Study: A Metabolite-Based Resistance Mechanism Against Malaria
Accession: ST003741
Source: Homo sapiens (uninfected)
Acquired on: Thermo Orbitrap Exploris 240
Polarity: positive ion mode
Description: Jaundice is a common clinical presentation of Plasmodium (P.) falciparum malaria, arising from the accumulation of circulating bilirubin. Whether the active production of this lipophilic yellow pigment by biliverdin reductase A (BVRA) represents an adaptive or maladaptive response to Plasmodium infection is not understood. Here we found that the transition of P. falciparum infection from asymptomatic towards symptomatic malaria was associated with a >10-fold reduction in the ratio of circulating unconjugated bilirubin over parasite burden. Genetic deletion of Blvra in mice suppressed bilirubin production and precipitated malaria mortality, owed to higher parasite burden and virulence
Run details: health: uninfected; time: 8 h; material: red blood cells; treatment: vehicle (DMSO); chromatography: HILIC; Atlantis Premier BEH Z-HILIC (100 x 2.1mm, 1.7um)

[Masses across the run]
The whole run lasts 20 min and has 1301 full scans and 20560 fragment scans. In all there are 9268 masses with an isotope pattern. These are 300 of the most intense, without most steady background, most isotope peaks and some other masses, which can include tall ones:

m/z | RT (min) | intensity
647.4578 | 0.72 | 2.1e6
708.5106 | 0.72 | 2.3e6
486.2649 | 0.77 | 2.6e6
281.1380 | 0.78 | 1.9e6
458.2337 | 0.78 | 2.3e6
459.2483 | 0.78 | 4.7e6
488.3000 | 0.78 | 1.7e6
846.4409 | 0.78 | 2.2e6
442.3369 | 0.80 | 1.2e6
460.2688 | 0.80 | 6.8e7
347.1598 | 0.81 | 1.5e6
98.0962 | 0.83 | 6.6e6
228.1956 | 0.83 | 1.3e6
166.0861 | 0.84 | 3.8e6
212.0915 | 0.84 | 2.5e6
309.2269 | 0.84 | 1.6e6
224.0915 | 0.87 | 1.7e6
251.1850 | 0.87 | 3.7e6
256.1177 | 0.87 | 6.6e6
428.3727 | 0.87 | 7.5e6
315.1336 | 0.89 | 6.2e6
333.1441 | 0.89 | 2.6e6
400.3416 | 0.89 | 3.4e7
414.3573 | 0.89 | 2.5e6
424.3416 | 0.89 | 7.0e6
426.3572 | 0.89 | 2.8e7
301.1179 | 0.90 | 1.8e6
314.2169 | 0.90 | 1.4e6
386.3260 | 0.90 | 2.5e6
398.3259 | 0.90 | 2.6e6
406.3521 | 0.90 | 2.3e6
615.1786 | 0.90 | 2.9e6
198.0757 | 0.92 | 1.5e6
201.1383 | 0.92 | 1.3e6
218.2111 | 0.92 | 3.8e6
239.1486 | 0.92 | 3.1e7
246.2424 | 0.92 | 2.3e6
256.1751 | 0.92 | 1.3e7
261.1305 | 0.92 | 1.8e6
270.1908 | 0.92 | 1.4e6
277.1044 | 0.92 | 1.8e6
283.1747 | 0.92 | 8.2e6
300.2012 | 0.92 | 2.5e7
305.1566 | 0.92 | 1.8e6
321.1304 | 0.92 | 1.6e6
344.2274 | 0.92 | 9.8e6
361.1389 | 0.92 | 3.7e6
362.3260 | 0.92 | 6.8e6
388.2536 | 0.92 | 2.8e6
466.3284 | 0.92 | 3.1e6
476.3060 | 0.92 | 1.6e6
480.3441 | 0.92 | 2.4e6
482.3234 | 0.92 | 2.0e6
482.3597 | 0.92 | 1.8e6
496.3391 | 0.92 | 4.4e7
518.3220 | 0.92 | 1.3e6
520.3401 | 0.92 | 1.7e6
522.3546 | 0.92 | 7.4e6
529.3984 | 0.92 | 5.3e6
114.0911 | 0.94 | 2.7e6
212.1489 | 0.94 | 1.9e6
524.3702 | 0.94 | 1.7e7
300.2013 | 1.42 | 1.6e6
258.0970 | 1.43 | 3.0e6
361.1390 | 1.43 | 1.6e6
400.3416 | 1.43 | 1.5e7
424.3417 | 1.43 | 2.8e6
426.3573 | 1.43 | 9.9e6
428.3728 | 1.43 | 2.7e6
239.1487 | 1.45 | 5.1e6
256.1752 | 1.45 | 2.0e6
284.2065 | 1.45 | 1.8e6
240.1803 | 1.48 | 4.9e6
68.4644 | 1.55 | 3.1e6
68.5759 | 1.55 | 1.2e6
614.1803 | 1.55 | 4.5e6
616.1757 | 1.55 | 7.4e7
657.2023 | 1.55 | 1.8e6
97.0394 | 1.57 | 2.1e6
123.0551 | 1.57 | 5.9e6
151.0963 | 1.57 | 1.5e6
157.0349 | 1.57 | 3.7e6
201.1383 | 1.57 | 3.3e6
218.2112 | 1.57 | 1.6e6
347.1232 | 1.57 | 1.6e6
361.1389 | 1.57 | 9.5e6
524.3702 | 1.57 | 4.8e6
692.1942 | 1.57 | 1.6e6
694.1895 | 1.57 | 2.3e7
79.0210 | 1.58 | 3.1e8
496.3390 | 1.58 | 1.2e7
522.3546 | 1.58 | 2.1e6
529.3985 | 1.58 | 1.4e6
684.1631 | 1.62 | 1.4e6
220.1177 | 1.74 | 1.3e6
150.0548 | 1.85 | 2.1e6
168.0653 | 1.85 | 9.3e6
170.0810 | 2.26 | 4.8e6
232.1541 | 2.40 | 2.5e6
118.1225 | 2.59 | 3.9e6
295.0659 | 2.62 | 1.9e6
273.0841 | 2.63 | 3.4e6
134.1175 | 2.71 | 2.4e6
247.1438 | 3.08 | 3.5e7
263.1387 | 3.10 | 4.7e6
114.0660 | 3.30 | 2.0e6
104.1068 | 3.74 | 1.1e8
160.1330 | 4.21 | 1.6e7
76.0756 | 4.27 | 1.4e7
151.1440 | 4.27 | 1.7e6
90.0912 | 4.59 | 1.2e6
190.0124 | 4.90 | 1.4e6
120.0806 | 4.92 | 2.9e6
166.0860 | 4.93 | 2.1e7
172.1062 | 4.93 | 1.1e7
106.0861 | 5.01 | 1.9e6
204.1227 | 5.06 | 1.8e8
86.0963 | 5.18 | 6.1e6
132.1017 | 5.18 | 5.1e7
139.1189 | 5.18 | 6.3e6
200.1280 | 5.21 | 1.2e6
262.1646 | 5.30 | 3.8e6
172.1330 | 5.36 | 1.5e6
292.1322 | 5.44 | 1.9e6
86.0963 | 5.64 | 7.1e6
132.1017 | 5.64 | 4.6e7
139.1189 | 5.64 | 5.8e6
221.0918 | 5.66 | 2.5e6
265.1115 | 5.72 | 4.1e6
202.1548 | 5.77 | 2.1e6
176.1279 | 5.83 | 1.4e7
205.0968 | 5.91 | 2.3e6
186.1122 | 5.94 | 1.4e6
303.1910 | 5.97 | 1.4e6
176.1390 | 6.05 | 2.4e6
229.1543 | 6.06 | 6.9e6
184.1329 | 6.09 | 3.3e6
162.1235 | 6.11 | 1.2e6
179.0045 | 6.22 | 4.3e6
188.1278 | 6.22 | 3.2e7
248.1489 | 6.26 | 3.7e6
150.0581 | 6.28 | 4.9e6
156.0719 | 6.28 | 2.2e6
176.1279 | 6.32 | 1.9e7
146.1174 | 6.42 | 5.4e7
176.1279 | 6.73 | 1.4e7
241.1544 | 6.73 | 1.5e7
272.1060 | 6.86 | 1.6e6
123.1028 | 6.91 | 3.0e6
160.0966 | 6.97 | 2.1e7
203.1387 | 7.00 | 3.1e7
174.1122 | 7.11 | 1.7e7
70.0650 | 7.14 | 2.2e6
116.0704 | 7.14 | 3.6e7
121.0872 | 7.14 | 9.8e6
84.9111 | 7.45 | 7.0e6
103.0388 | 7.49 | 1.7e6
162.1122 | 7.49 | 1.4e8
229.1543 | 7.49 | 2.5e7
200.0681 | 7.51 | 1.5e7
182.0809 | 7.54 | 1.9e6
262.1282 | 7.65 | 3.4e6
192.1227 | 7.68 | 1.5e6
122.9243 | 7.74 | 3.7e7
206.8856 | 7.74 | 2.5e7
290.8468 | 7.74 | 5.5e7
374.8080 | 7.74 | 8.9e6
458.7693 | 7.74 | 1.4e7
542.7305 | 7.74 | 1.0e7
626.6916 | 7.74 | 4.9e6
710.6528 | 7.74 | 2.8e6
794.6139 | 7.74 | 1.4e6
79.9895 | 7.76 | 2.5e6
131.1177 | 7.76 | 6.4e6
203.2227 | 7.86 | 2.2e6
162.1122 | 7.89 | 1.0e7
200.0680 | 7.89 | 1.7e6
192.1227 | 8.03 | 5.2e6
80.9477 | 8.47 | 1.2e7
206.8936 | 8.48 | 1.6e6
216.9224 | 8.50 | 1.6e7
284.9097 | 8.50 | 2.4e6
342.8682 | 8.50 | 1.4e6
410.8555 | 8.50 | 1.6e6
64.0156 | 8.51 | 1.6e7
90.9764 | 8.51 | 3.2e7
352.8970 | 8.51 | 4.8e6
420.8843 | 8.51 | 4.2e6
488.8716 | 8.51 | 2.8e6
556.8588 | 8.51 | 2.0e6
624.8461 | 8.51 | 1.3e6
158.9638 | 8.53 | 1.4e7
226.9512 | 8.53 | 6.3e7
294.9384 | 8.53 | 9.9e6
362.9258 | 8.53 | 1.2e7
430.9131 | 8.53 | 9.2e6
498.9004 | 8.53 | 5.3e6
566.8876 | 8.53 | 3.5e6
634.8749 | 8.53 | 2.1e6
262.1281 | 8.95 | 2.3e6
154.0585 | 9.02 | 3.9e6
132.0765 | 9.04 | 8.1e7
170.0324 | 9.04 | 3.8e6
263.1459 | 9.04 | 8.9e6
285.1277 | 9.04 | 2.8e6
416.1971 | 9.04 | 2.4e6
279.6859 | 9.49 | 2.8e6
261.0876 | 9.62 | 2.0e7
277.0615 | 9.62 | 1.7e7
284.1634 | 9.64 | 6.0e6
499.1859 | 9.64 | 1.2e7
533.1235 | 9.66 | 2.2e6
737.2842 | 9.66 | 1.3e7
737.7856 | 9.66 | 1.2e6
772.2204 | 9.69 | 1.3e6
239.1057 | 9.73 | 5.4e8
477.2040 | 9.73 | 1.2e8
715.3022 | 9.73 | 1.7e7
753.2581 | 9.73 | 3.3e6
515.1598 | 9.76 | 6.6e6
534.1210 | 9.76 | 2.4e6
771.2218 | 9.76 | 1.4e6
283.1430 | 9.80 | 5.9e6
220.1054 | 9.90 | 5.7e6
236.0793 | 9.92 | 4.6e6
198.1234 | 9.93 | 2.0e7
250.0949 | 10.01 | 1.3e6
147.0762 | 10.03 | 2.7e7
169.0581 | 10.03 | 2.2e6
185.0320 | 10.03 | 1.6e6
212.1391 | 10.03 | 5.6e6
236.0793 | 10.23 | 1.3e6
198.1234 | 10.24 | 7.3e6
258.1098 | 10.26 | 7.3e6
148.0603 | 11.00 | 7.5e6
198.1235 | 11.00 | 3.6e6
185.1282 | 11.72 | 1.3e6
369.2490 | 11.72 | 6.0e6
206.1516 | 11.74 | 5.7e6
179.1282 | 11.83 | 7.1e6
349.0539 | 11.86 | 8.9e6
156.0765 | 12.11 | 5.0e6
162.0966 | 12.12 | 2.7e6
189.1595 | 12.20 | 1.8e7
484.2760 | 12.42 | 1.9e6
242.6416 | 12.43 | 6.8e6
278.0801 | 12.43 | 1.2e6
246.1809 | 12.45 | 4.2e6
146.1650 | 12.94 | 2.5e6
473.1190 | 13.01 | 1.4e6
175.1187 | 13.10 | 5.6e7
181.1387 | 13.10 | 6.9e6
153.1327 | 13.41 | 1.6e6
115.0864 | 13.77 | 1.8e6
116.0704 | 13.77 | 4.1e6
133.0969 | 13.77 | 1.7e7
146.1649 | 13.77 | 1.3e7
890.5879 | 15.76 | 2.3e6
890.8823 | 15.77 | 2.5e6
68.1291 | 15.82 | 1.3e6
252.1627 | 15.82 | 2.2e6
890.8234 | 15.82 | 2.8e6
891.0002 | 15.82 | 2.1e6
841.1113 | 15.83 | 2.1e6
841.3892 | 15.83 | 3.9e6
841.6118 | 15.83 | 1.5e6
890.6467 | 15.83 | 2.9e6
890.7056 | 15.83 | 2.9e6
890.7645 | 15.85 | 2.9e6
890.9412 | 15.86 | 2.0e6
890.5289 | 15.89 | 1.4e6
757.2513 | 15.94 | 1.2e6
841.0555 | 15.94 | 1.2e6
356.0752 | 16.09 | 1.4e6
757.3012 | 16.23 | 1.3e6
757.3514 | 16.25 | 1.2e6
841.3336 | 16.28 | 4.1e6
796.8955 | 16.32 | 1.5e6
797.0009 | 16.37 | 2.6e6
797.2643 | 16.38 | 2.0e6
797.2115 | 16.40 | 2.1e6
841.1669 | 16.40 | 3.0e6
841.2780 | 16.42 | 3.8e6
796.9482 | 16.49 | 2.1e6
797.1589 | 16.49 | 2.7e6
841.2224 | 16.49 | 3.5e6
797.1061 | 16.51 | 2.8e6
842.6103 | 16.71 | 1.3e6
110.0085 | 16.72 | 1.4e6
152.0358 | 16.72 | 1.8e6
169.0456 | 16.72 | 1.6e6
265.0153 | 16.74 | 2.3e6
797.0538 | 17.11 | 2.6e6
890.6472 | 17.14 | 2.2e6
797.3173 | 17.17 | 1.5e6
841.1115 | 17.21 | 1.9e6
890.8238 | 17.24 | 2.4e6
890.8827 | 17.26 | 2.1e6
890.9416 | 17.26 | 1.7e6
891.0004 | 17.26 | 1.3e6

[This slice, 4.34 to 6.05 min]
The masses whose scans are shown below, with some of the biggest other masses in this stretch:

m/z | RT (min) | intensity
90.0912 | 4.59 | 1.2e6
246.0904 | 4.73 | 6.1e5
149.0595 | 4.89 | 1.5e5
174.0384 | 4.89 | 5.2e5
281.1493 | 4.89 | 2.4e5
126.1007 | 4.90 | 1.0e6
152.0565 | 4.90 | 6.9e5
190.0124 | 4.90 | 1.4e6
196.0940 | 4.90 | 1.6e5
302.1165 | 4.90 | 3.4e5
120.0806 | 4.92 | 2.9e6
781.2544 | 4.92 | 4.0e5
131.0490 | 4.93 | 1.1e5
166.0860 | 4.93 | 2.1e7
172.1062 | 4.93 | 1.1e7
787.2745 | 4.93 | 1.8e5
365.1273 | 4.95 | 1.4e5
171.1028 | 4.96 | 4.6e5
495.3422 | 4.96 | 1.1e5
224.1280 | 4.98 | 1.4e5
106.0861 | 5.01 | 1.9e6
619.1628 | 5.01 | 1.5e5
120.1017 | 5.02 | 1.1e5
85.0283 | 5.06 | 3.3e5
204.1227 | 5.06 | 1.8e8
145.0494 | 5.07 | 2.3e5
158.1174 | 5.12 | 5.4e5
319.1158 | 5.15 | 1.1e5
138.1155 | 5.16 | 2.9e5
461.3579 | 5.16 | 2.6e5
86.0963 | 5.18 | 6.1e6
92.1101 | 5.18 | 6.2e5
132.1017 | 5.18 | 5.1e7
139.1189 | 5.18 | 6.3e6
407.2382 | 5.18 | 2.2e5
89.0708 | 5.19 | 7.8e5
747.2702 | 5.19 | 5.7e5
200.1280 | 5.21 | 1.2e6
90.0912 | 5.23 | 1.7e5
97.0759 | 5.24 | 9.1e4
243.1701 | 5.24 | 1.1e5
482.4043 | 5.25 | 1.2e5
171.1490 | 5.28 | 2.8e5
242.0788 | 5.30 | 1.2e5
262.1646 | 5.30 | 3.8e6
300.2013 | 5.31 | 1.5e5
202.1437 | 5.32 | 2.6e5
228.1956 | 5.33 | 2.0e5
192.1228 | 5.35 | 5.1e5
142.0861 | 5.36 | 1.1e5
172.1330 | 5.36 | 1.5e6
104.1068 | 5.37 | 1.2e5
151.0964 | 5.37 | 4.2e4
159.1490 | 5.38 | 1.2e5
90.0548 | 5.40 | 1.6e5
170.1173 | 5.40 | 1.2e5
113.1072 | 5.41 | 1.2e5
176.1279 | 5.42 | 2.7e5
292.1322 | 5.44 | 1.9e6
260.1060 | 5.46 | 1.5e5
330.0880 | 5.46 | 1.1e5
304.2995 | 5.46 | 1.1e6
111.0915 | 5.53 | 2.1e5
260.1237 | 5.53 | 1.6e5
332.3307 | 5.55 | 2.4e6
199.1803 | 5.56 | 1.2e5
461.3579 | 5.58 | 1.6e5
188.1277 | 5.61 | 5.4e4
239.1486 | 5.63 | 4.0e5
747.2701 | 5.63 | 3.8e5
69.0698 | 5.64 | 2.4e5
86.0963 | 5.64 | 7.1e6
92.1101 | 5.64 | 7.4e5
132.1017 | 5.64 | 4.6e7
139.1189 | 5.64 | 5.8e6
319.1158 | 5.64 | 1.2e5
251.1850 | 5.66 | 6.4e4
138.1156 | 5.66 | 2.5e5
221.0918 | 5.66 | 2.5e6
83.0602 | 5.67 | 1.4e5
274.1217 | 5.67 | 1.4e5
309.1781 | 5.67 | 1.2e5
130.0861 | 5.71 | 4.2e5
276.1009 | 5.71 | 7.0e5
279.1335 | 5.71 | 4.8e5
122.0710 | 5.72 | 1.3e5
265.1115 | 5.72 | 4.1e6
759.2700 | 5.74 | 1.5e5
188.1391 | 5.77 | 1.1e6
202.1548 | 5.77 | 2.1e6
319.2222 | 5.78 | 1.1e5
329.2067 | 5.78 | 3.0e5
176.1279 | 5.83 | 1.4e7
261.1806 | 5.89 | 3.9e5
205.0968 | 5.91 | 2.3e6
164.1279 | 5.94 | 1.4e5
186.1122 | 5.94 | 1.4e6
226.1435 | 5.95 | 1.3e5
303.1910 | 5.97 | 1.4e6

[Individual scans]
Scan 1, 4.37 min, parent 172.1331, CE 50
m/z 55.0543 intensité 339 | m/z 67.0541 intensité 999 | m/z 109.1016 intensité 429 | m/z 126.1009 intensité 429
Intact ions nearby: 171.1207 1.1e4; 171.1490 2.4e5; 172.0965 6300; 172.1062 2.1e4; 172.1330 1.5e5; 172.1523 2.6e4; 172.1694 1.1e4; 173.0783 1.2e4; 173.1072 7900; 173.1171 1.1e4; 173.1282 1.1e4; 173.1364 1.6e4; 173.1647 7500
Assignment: Composition C9H18NO2+; not identified further. Likely class: Carboxylic acids and derivatives.
Annotated peaks: 55.0543 C4H7+; 67.0541 C5H7+; 109.1016 C8H13+

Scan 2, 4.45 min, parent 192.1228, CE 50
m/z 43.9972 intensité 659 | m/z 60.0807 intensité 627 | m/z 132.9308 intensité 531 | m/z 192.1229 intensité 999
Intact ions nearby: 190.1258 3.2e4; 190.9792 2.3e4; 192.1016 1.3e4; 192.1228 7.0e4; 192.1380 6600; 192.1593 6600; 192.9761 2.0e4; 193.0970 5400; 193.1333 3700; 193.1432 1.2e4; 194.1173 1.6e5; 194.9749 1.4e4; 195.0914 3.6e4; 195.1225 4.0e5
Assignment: Ion formula probably C8H18NO4+.

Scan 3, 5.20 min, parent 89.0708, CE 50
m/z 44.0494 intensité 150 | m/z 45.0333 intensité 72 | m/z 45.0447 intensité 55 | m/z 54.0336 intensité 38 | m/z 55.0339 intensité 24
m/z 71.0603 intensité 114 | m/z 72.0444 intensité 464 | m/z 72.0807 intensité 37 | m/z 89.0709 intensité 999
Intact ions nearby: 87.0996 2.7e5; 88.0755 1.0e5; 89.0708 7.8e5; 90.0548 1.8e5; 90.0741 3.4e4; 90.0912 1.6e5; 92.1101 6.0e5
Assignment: Composition C3H9N2O+; not identified further.
Annotated peaks: 44.0494 C2H6N+; 45.0333 C2H5O+; 54.0336 C3H4N+; 71.0603 C3H7N2+; 72.0444 C3H6NO+; 89.0709 precursor

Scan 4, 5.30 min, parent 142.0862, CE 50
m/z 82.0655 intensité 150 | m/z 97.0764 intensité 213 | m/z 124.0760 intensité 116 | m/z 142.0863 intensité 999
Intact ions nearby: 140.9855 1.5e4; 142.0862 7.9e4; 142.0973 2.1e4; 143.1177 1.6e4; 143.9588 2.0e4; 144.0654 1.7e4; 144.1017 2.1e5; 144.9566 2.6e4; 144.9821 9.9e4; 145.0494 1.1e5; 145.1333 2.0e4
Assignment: Ion C7H12NO2+, likely [M+H]+ of C7H11NO2; structure open.
Annotated peaks: 82.0655 C5H8N+; 124.0760 C7H10NO+; 142.0863 precursor

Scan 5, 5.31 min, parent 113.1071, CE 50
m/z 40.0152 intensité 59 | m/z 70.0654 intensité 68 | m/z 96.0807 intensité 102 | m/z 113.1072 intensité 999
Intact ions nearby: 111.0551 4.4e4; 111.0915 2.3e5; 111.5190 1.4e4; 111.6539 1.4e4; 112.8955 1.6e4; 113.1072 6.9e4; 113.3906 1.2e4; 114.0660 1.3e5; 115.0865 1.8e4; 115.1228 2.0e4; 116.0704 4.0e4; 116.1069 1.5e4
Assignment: Ion C6H13N2+, likely [M+H]+ of C6H12N2; structure open.
Annotated peaks: 70.0654 C4H8N+; 96.0807 C6H10N+; 113.1072 precursor

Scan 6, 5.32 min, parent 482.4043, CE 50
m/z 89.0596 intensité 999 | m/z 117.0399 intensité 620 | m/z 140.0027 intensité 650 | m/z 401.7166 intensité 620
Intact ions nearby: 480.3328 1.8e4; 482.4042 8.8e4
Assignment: Ion formula probably C25H56NO7+. This scan alone may not settle the call.

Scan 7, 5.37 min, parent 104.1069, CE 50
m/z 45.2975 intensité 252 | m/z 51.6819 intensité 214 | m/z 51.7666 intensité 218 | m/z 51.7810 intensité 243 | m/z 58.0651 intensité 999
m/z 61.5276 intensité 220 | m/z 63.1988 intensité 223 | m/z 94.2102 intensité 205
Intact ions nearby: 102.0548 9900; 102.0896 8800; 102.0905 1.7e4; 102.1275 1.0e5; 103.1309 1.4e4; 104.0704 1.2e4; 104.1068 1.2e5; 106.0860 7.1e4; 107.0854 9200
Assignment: Composition C5H14NO+; not identified further. This scan alone may not settle the call. Much of the strong signal is not assigned to this ion.

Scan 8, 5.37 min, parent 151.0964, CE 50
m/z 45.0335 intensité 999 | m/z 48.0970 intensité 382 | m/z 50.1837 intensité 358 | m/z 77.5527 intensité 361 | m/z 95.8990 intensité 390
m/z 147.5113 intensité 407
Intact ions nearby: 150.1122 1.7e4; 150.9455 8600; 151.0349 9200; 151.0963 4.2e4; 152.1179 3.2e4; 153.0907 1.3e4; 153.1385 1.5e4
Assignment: Composition C6H15O4+; not identified further. This scan alone may not settle the call. Much of the strong signal is not assigned to this ion.

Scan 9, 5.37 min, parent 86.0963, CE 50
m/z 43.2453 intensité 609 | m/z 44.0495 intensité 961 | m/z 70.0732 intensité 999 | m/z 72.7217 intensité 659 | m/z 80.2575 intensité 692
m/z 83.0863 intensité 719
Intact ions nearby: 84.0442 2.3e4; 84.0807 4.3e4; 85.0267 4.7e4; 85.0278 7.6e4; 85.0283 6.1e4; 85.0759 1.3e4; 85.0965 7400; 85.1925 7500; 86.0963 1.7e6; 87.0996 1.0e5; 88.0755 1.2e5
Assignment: Composition C5H12N+; not identified further. May be an in-source fragment. Much of the strong signal is not assigned to this ion.

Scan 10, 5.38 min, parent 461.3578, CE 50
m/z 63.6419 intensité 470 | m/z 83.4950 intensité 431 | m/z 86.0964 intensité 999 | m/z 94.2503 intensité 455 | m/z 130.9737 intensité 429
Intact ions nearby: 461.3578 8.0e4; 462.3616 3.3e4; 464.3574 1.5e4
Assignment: Ion formula probably C24H49N2O6+. This scan alone may not settle the call. Much of the strong signal is not assigned to this ion.

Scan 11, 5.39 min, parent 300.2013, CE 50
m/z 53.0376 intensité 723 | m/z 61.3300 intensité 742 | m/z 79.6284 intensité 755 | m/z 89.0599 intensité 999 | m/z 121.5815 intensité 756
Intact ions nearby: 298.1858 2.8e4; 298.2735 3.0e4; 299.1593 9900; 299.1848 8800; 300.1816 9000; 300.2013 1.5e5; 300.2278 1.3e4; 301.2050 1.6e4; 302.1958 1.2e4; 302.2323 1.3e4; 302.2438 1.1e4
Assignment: Ion formula probably C12H30NO7+. Another ion of the same compound would help confirm this. Much of the strong signal is not assigned to this ion.

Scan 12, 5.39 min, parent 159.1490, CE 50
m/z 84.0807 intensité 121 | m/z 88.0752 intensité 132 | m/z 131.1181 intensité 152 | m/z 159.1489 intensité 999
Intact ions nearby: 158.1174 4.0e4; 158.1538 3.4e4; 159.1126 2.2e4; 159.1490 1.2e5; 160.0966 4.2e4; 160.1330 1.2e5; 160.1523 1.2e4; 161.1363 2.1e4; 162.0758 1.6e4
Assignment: Ion C8H19N2O+, likely [M+H]+ of C8H18N2O; structure open.
Annotated peaks: 84.0807 C5H10N+; 88.0752 C4H10NO+; 131.1181 C6H15N2O+; 159.1489 precursor

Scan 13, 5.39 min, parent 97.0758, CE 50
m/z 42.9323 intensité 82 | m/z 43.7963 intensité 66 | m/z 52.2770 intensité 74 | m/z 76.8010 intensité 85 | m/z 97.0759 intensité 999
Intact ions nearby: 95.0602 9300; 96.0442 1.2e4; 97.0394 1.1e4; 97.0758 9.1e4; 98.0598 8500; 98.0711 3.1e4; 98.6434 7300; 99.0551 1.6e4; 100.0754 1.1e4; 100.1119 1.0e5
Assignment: Composition C5H9N2+; not identified further. This scan alone may not settle the call.

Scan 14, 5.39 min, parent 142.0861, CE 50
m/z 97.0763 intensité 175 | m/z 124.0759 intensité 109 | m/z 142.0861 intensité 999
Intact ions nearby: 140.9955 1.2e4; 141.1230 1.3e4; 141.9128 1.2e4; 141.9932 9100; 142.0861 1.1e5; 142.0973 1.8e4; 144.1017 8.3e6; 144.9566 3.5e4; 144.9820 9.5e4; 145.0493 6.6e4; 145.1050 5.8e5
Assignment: Ion formula probably C7H12NO2+.

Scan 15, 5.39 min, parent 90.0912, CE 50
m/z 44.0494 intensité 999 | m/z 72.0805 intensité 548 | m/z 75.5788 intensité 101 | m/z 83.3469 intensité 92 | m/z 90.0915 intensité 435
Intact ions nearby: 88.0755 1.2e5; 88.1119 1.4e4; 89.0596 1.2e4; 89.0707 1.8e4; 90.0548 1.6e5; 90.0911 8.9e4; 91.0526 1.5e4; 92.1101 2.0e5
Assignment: Ion C4H12NO+, likely [M+H]+ of C4H11NO; structure open. Likely class: Organonitrogen compounds. The spectrum may be mixed.
Annotated peaks: 44.0494 C2H6N+; 72.0805 C4H10N+; 90.0915 precursor
Structure candidates for C4H11NO [M+H]+, most likely first: 2-(ethylamino)ethanol, CCNCCO (27%); Dimethylethanolamine, CN(C)CCO (25%); 3-(methylamino)propan-1-ol, CNCCCO (5%); other (43%)

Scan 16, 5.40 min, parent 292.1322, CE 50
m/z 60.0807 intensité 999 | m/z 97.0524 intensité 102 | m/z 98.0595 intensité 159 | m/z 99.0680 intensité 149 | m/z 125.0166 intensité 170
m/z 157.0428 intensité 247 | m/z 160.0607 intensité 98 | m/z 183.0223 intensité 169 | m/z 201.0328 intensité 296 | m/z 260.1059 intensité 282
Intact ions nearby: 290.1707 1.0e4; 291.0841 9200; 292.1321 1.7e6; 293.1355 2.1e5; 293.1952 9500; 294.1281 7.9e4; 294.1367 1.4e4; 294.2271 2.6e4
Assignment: Ranked ion formulas (unconfirmed): C11H22N3O4S+ 0.49; C19H18NO2+ 0.11. Losses from the precursor: CH4O to 260.1059. Small ions: 160.0607 C6H10NO4+, 98.0595 C5H8NO+, 60.0807 C3H10N+.

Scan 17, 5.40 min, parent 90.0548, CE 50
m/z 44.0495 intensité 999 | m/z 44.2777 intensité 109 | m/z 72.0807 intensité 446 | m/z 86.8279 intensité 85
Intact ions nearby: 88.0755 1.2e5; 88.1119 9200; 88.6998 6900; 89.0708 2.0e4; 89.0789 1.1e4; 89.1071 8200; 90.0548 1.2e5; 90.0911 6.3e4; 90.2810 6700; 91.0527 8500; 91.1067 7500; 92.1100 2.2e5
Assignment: [M+H]+ of C3H7NO2; best candidate, uncertain: Alanine, CC(N)C(=O)O. Likely class: Carboxylic acids and derivatives.
Annotated peaks: 44.0495 C2H6N+
Structure candidates for C3H7NO2 [M+H]+, most likely first: Alanine, CC(N)C(=O)O (51%); Sarcosine, CNCC(=O)O (13%); other (36%)

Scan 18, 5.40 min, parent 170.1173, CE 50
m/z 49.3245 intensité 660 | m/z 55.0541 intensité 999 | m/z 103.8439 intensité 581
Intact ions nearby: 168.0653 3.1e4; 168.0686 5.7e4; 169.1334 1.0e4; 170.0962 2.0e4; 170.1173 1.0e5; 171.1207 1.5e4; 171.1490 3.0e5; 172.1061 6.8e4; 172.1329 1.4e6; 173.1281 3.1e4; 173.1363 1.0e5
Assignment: Composition C9H16NO2+; not identified further. This scan alone may not settle the call. Much of the strong signal is not assigned to this ion.

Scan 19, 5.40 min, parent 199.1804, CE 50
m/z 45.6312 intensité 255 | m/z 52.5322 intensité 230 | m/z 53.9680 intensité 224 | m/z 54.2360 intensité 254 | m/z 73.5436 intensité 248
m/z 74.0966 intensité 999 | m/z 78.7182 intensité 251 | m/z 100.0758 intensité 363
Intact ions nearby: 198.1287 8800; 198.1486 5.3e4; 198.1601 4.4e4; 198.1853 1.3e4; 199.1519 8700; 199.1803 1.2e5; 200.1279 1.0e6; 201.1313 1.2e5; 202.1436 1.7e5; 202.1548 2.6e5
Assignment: Ion C11H23N2O+, likely [M+H]+ of C11H22N2O; structure open. Much of the strong signal is not assigned to this ion.

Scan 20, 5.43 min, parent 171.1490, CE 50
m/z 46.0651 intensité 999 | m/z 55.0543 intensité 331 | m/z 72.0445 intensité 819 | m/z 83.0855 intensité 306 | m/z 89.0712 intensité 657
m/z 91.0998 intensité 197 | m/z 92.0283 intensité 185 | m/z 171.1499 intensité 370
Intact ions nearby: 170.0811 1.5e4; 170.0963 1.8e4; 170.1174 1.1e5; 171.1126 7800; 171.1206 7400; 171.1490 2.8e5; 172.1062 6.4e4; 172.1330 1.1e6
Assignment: C9H18N2O, seen as [M+H]+; assigned to 3-Cyclohexyl-1,1-dimethylurea, CN(C)C(=O)NC1CCCCC1. Likely class: Organic carbonic acids and derivatives.
Annotated peaks: 46.0651 C2H8N+; 55.0543 C4H7+; 72.0445 C3H6NO+; 83.0855 C6H11+; 89.0712 C3H9N2O+; 171.1499 precursor
Structure candidates for C9H18N2O [M+H]+, most likely first: 3-Cyclohexyl-1,1-dimethylurea, CN(C)C(=O)NC1CCCCC1 (92%); other (8%)

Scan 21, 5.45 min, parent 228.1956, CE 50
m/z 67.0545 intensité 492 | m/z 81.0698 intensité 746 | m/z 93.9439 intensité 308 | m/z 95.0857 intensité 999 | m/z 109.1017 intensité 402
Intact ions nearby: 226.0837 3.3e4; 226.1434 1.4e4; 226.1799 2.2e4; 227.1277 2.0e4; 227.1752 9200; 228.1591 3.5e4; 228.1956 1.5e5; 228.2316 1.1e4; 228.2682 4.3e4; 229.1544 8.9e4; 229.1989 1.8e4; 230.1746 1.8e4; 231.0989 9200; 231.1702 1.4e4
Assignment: Composition C13H26NO2+; not identified further.
Annotated peaks: 67.0545 C5H7+; 81.0698 C6H9+; 95.0857 C7H11+; 109.1017 C8H13+

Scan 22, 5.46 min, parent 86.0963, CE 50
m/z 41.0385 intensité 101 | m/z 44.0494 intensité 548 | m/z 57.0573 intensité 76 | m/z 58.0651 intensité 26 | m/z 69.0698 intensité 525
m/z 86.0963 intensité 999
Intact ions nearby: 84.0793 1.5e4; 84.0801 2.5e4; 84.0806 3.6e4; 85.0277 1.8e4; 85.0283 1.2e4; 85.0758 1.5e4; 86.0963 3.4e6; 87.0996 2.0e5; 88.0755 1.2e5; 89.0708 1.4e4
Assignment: Composition C5H12N+; not identified further. May be an in-source fragment.
Annotated peaks: 41.0385 C3H5+; 44.0494 C2H6N+; 58.0651 C3H8N+; 69.0698 C5H9+; 86.0963 precursor

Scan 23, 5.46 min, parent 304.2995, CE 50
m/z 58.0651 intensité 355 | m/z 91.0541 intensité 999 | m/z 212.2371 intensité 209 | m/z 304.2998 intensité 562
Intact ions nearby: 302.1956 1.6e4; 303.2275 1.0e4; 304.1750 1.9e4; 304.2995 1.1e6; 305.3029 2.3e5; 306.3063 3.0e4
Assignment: [M]+ of C21H38N: Benzododecinium, CCCCCCCCCCCC[N+](C)(C)Cc1ccccc1, or an isomer much like it. Likely class: Benzene and substituted derivatives.
Annotated peaks: 58.0651 C3H8N+; 91.0541 C7H7+; 212.2371 C14H30N+; 304.2998 precursor

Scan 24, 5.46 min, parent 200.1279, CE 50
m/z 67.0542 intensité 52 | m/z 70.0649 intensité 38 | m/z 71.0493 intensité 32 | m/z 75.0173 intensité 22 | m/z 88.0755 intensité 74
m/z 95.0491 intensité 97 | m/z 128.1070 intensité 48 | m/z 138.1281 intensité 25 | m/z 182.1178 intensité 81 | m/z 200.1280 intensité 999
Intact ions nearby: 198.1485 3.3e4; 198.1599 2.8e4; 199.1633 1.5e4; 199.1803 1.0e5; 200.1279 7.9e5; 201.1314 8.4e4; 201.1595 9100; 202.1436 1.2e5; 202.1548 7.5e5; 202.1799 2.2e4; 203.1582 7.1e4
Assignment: Composition C10H18NO3+; not identified further.
Annotated peaks: 67.0542 C5H7+; 70.0649 C4H8N+; 71.0493 C4H7O+; 88.0755 C4H10NO+; 95.0491 C6H7O+; 128.1070 C7H14NO+; 138.1281 C9H16N+; 182.1178 C10H16NO2+; 200.1280 precursor

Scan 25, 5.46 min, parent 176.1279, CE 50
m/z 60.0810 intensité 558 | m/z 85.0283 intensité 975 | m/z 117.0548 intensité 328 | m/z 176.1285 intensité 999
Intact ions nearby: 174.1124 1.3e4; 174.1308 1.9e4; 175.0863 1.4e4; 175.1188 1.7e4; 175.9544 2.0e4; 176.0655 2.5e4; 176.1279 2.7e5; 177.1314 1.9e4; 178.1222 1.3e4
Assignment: Composition C8H18NO3+; not identified further.
Annotated peaks: 60.0810 C3H10N+; 85.0283 C4H5O2+; 117.0548 C5H9O3+; 176.1285 precursor
Structure candidates for C8H18NO3 [M]+, most likely first: (3-carboxy-2-methoxypropyl)-trimethylazanium, COC(CC(=O)O)C[N+](C)(C)C (11%); [(2R)-2-hydroxy-4-methoxy-4-oxobutyl]-trimethylazanium, COC(=O)CC(O)C[N+](C)(C)C (4%); other (85%)

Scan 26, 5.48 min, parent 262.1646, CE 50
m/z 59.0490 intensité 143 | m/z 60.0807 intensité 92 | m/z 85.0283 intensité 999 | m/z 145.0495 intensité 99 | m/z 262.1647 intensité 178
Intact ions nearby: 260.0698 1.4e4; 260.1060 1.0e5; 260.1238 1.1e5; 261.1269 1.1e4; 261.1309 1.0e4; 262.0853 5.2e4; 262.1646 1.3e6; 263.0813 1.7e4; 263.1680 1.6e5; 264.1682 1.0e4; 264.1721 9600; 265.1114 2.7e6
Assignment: Fragments are those of a acylcarnitine. Mass fits CAR 5:0;O, C12H23NO5, as [M+H]+. The places of the oxygens and of any double bond are not determined.
Annotated peaks: 59.0490 C3H7O+; 60.0807 C3H10N+; 85.0283 C4H5O2+; 145.0495 C6H9O4+; 262.1647 precursor

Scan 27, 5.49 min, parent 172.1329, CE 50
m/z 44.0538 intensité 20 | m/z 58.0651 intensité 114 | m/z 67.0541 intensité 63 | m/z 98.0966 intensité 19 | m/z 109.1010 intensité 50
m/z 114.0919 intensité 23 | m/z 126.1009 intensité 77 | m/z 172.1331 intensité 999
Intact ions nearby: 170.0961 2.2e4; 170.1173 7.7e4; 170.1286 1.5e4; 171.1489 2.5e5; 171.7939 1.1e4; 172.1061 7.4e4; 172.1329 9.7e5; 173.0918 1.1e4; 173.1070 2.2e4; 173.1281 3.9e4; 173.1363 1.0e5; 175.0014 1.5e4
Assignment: Composition C9H18NO2+; not identified further.
Annotated peaks: 58.0651 C3H8N+; 67.0541 C5H7+; 98.0966 C6H12N+; 109.1010 C8H13+; 114.0919 C6H12NO+; 172.1331 precursor

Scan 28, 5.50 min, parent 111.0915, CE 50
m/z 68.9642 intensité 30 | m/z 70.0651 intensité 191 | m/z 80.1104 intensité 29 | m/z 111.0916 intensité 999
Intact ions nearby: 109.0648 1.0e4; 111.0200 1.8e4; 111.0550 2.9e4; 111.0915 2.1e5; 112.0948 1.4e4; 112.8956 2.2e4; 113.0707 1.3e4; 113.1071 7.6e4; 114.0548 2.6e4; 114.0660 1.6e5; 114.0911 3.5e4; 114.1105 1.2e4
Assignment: Composition C6H11N2+; not identified further.
Annotated peaks: 70.0651 C4H8N+; 111.0916 precursor

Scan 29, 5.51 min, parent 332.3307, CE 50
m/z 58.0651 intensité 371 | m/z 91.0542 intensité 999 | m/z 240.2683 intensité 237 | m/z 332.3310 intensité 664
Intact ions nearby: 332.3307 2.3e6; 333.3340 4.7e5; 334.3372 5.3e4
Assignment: [M]+ of C23H42N: Benzyl-dimethyl-tetradecylammonium, CCCCCCCCCCCCCC[N+](C)(C)Cc1ccccc1, or an isomer much like it. Likely class: Benzene and substituted derivatives.
Annotated peaks: 58.0651 C3H8N+; 91.0542 C7H7+; 240.2683 C16H34N+; 332.3310 precursor

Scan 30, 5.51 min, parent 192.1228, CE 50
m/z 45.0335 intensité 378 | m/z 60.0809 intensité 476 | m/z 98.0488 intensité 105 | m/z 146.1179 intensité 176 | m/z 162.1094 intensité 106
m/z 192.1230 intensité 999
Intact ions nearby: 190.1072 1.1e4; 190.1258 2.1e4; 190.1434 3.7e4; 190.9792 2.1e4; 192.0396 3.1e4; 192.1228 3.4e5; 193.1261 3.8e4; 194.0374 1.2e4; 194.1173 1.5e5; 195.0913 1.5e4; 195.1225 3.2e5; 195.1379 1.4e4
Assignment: Composition C8H18NO4+; not identified further.
Annotated peaks: 45.0335 C2H5O+; 60.0809 C3H10N+; 146.1179 C7H16NO2+; 192.1230 precursor

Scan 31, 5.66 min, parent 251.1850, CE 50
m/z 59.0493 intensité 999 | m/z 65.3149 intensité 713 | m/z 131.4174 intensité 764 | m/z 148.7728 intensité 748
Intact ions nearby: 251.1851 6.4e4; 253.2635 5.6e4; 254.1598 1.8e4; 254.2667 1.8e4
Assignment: Ion formula probably C12H27O5+. This scan alone may not settle the call. Much of the strong signal is not assigned to this ion.

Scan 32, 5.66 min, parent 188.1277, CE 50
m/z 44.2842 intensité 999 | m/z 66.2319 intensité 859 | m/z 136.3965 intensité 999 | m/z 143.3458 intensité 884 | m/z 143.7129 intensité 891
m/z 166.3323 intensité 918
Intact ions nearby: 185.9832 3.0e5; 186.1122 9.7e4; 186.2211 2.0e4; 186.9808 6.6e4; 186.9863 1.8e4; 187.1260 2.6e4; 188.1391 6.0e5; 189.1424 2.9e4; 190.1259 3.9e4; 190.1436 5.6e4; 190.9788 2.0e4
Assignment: Ion formula probably C9H18NO3+. Another ion of the same compound would help confirm this. Much of the strong signal is not assigned to this ion. The spectrum may be mixed.

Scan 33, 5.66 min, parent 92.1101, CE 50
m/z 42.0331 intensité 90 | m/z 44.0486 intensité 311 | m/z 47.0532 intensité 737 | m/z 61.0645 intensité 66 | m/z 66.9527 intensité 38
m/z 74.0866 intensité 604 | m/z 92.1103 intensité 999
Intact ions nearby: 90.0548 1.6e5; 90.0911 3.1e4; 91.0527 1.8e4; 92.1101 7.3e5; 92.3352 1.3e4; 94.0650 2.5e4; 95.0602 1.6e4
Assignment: Losses from the precursor: C2H7N to 47.0532.

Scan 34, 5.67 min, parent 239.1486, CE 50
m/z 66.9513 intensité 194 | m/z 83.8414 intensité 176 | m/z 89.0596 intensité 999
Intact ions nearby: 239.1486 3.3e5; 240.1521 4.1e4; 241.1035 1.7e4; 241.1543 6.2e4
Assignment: Tentatively pentaethylene glycol, OCCOCCOCCOCCOCCO or a related isomer (C10H22O6, [M+H]+). This scan alone may not settle the call.
Annotated peaks: 89.0596 C4H9O2+
Structure candidates for C10H22O6 [M+H]+, most likely first: pentaethylene glycol, OCCOCCOCCOCCOCCO (34%); other (66%)

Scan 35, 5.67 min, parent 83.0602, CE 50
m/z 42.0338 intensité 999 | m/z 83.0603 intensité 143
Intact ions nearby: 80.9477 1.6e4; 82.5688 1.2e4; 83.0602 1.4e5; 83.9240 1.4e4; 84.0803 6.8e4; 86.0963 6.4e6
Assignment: Composition C4H7N2+; not identified further. This scan alone may not settle the call.
Annotated peaks: 42.0338 C2H4N+; 83.0603 precursor

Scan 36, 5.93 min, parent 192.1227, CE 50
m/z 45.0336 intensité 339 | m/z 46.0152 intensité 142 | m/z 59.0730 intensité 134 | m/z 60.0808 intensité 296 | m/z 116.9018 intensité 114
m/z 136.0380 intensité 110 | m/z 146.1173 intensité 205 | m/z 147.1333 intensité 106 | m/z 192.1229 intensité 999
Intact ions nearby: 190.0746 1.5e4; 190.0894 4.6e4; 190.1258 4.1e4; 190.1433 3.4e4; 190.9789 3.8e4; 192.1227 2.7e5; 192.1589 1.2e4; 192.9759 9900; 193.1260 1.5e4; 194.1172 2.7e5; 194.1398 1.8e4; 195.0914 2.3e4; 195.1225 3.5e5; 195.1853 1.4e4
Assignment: Composition C8H18NO4+; not identified further.
Annotated peaks: 45.0336 C2H5O+; 60.0808 C3H10N+; 146.1173 C7H16NO2+; 192.1229 precursor

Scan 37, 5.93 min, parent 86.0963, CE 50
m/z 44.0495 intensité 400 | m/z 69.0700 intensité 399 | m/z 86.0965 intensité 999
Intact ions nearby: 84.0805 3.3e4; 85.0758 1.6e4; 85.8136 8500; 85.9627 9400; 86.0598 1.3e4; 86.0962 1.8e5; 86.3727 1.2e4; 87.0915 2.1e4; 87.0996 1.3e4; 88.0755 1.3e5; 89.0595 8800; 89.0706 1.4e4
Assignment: Composition C5H12N+; not identified further. May be an in-source fragment.
Annotated peaks: 44.0495 C2H6N+; 69.0700 C5H9+; 86.0965 precursor

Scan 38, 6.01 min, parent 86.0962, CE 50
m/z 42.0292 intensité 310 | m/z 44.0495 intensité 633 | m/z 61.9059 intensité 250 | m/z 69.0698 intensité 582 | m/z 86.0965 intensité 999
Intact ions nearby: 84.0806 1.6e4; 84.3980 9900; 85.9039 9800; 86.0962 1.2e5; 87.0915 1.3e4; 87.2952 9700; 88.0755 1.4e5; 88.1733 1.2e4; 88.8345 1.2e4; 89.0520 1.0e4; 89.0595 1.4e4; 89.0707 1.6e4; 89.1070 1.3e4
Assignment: Composition C5H12N+; not identified further. May be an in-source fragment.
Annotated peaks: 44.0495 C2H6N+; 69.0698 C5H9+; 86.0965 precursor

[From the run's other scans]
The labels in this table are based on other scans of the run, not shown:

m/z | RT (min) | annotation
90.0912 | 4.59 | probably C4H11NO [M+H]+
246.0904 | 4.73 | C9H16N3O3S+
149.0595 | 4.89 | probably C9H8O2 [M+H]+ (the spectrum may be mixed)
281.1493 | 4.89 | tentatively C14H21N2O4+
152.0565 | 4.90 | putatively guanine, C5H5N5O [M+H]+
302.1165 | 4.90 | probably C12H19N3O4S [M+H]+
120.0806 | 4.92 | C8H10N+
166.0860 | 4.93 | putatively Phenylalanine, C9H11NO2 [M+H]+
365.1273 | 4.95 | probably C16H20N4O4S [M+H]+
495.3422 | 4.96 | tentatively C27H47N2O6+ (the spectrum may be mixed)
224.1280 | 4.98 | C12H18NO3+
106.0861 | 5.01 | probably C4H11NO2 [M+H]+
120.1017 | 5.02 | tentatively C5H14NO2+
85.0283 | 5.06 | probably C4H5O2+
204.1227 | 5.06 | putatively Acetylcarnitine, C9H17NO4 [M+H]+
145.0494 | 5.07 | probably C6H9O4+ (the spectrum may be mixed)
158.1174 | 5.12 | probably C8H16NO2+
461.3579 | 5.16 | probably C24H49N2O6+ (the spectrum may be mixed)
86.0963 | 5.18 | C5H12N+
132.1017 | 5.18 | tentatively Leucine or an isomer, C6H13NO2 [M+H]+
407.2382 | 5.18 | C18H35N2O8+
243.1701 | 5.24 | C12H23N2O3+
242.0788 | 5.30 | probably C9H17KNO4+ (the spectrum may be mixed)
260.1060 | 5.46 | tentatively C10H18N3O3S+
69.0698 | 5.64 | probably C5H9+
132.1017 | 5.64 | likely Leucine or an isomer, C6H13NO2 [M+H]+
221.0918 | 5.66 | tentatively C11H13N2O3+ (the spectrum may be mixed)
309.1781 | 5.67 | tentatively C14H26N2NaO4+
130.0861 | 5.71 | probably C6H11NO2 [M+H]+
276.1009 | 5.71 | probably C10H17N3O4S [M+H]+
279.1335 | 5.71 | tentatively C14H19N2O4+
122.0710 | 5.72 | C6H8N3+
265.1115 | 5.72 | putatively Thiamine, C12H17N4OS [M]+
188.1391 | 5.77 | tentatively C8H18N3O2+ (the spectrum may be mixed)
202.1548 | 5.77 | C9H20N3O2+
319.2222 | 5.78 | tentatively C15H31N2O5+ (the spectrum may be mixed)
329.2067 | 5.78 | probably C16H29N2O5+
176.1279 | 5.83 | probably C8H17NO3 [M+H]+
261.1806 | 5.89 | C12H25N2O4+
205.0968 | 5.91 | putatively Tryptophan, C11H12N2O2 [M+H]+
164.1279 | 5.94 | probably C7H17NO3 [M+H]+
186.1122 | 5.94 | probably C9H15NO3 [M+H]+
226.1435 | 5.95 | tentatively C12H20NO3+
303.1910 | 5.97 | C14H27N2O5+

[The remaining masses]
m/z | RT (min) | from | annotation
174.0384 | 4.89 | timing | probably [M+Na]+ of the molecule that gives 152.0565 (putatively guanine)
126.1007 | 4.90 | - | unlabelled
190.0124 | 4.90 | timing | probably [M+K]+ of the molecule that gives 152.0565 (putatively guanine)
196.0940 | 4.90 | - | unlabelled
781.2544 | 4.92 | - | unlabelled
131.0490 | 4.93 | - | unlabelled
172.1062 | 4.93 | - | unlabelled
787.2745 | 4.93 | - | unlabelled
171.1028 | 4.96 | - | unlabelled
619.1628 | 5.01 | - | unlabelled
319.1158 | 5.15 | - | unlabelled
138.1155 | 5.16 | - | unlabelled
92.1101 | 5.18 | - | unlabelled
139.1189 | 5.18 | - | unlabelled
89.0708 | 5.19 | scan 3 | C3H9N2O+
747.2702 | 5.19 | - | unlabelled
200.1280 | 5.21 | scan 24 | C10H18NO3+
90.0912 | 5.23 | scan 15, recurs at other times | probably C4H11NO [M+H]+ (the spectrum may be mixed) (perhaps background, or a peak's tail)
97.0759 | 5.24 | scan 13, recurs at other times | probably C5H9N2+ (perhaps background, or a peak's tail)
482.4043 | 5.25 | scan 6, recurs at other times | tentatively C25H56NO7+ (perhaps background, or a peak's tail)
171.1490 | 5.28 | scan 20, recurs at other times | 3-Cyclohexyl-1,1-dimethylurea, C9H18N2O [M+H]+ (perhaps background, or a peak's tail)
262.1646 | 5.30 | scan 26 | CAR 5:0;O, C12H23NO5 [M+H]+
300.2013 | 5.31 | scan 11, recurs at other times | tentatively C12H30NO7+ (the spectrum may be mixed) (perhaps background, or a peak's tail)
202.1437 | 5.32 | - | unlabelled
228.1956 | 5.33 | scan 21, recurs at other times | C13H26NO2+ (perhaps background, or a peak's tail)
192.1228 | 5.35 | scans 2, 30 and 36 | tentatively C8H18NO4+
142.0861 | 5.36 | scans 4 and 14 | probably C7H11NO2 [M+H]+
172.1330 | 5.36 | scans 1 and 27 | C9H18NO2+
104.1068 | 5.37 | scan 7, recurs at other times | probably C5H14NO+ (the spectrum may be mixed) (perhaps background, or a peak's tail)
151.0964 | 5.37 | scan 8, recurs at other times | probably C6H15O4+ (the spectrum may be mixed) (perhaps background, or a peak's tail)
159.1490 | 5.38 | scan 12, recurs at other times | probably C8H18N2O [M+H]+ (perhaps background, or a peak's tail)
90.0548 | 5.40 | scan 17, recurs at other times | tentatively Alanine, C3H7NO2 [M+H]+ (perhaps background, or a peak's tail)
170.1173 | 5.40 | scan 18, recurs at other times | probably C9H16NO2+ (the spectrum may be mixed) (perhaps background, or a peak's tail)
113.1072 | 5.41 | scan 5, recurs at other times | probably C6H12N2 [M+H]+ (perhaps background, or a peak's tail)
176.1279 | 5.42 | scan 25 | C8H18NO3+
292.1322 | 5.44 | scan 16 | unlabelled
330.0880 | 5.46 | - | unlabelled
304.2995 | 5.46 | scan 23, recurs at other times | Benzododecinium or an isomer, C21H38N [M]+, usually a lab contaminant (perhaps background, or a peak's tail)
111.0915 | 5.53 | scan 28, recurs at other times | C6H11N2+ (perhaps background, or a peak's tail)
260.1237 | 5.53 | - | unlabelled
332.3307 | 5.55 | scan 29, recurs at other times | Benzyl-dimethyl-tetradecylammonium or an isomer, C23H42N [M]+, usually a lab contaminant (perhaps background, or a peak's tail)
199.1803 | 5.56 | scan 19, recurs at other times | probably C11H22N2O [M+H]+ (the spectrum may be mixed) (perhaps background, or a peak's tail)
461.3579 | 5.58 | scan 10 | tentatively C24H49N2O6+ (the spectrum may be mixed)
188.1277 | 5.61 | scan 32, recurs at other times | tentatively C9H18NO3+ (the spectrum may be mixed) (perhaps background, or a peak's tail)
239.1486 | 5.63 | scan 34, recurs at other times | tentatively pentaethylene glycol or an isomer, C10H22O6 [M+H]+, usually a lab contaminant (perhaps background, or a peak's tail)
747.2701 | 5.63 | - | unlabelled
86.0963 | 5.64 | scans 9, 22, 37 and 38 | probably C5H12N+ (the spectrum may be mixed)
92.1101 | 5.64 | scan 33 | unlabelled
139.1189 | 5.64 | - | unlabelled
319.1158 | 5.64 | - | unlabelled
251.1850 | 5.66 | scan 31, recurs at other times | tentatively C12H27O5+ (the spectrum may be mixed) (perhaps background, or a peak's tail)
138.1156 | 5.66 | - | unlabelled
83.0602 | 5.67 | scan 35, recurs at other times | probably C4H7N2+ (perhaps background, or a peak's tail)
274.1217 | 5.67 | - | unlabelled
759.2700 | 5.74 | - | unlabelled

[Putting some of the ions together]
- At 4.90 min, 3 masses probably come from one molecule, putatively guanine (C5H5N5O): 152.0565 [M+H]+, 174.0384 [M+Na]+ and 190.0124 [M+K]+.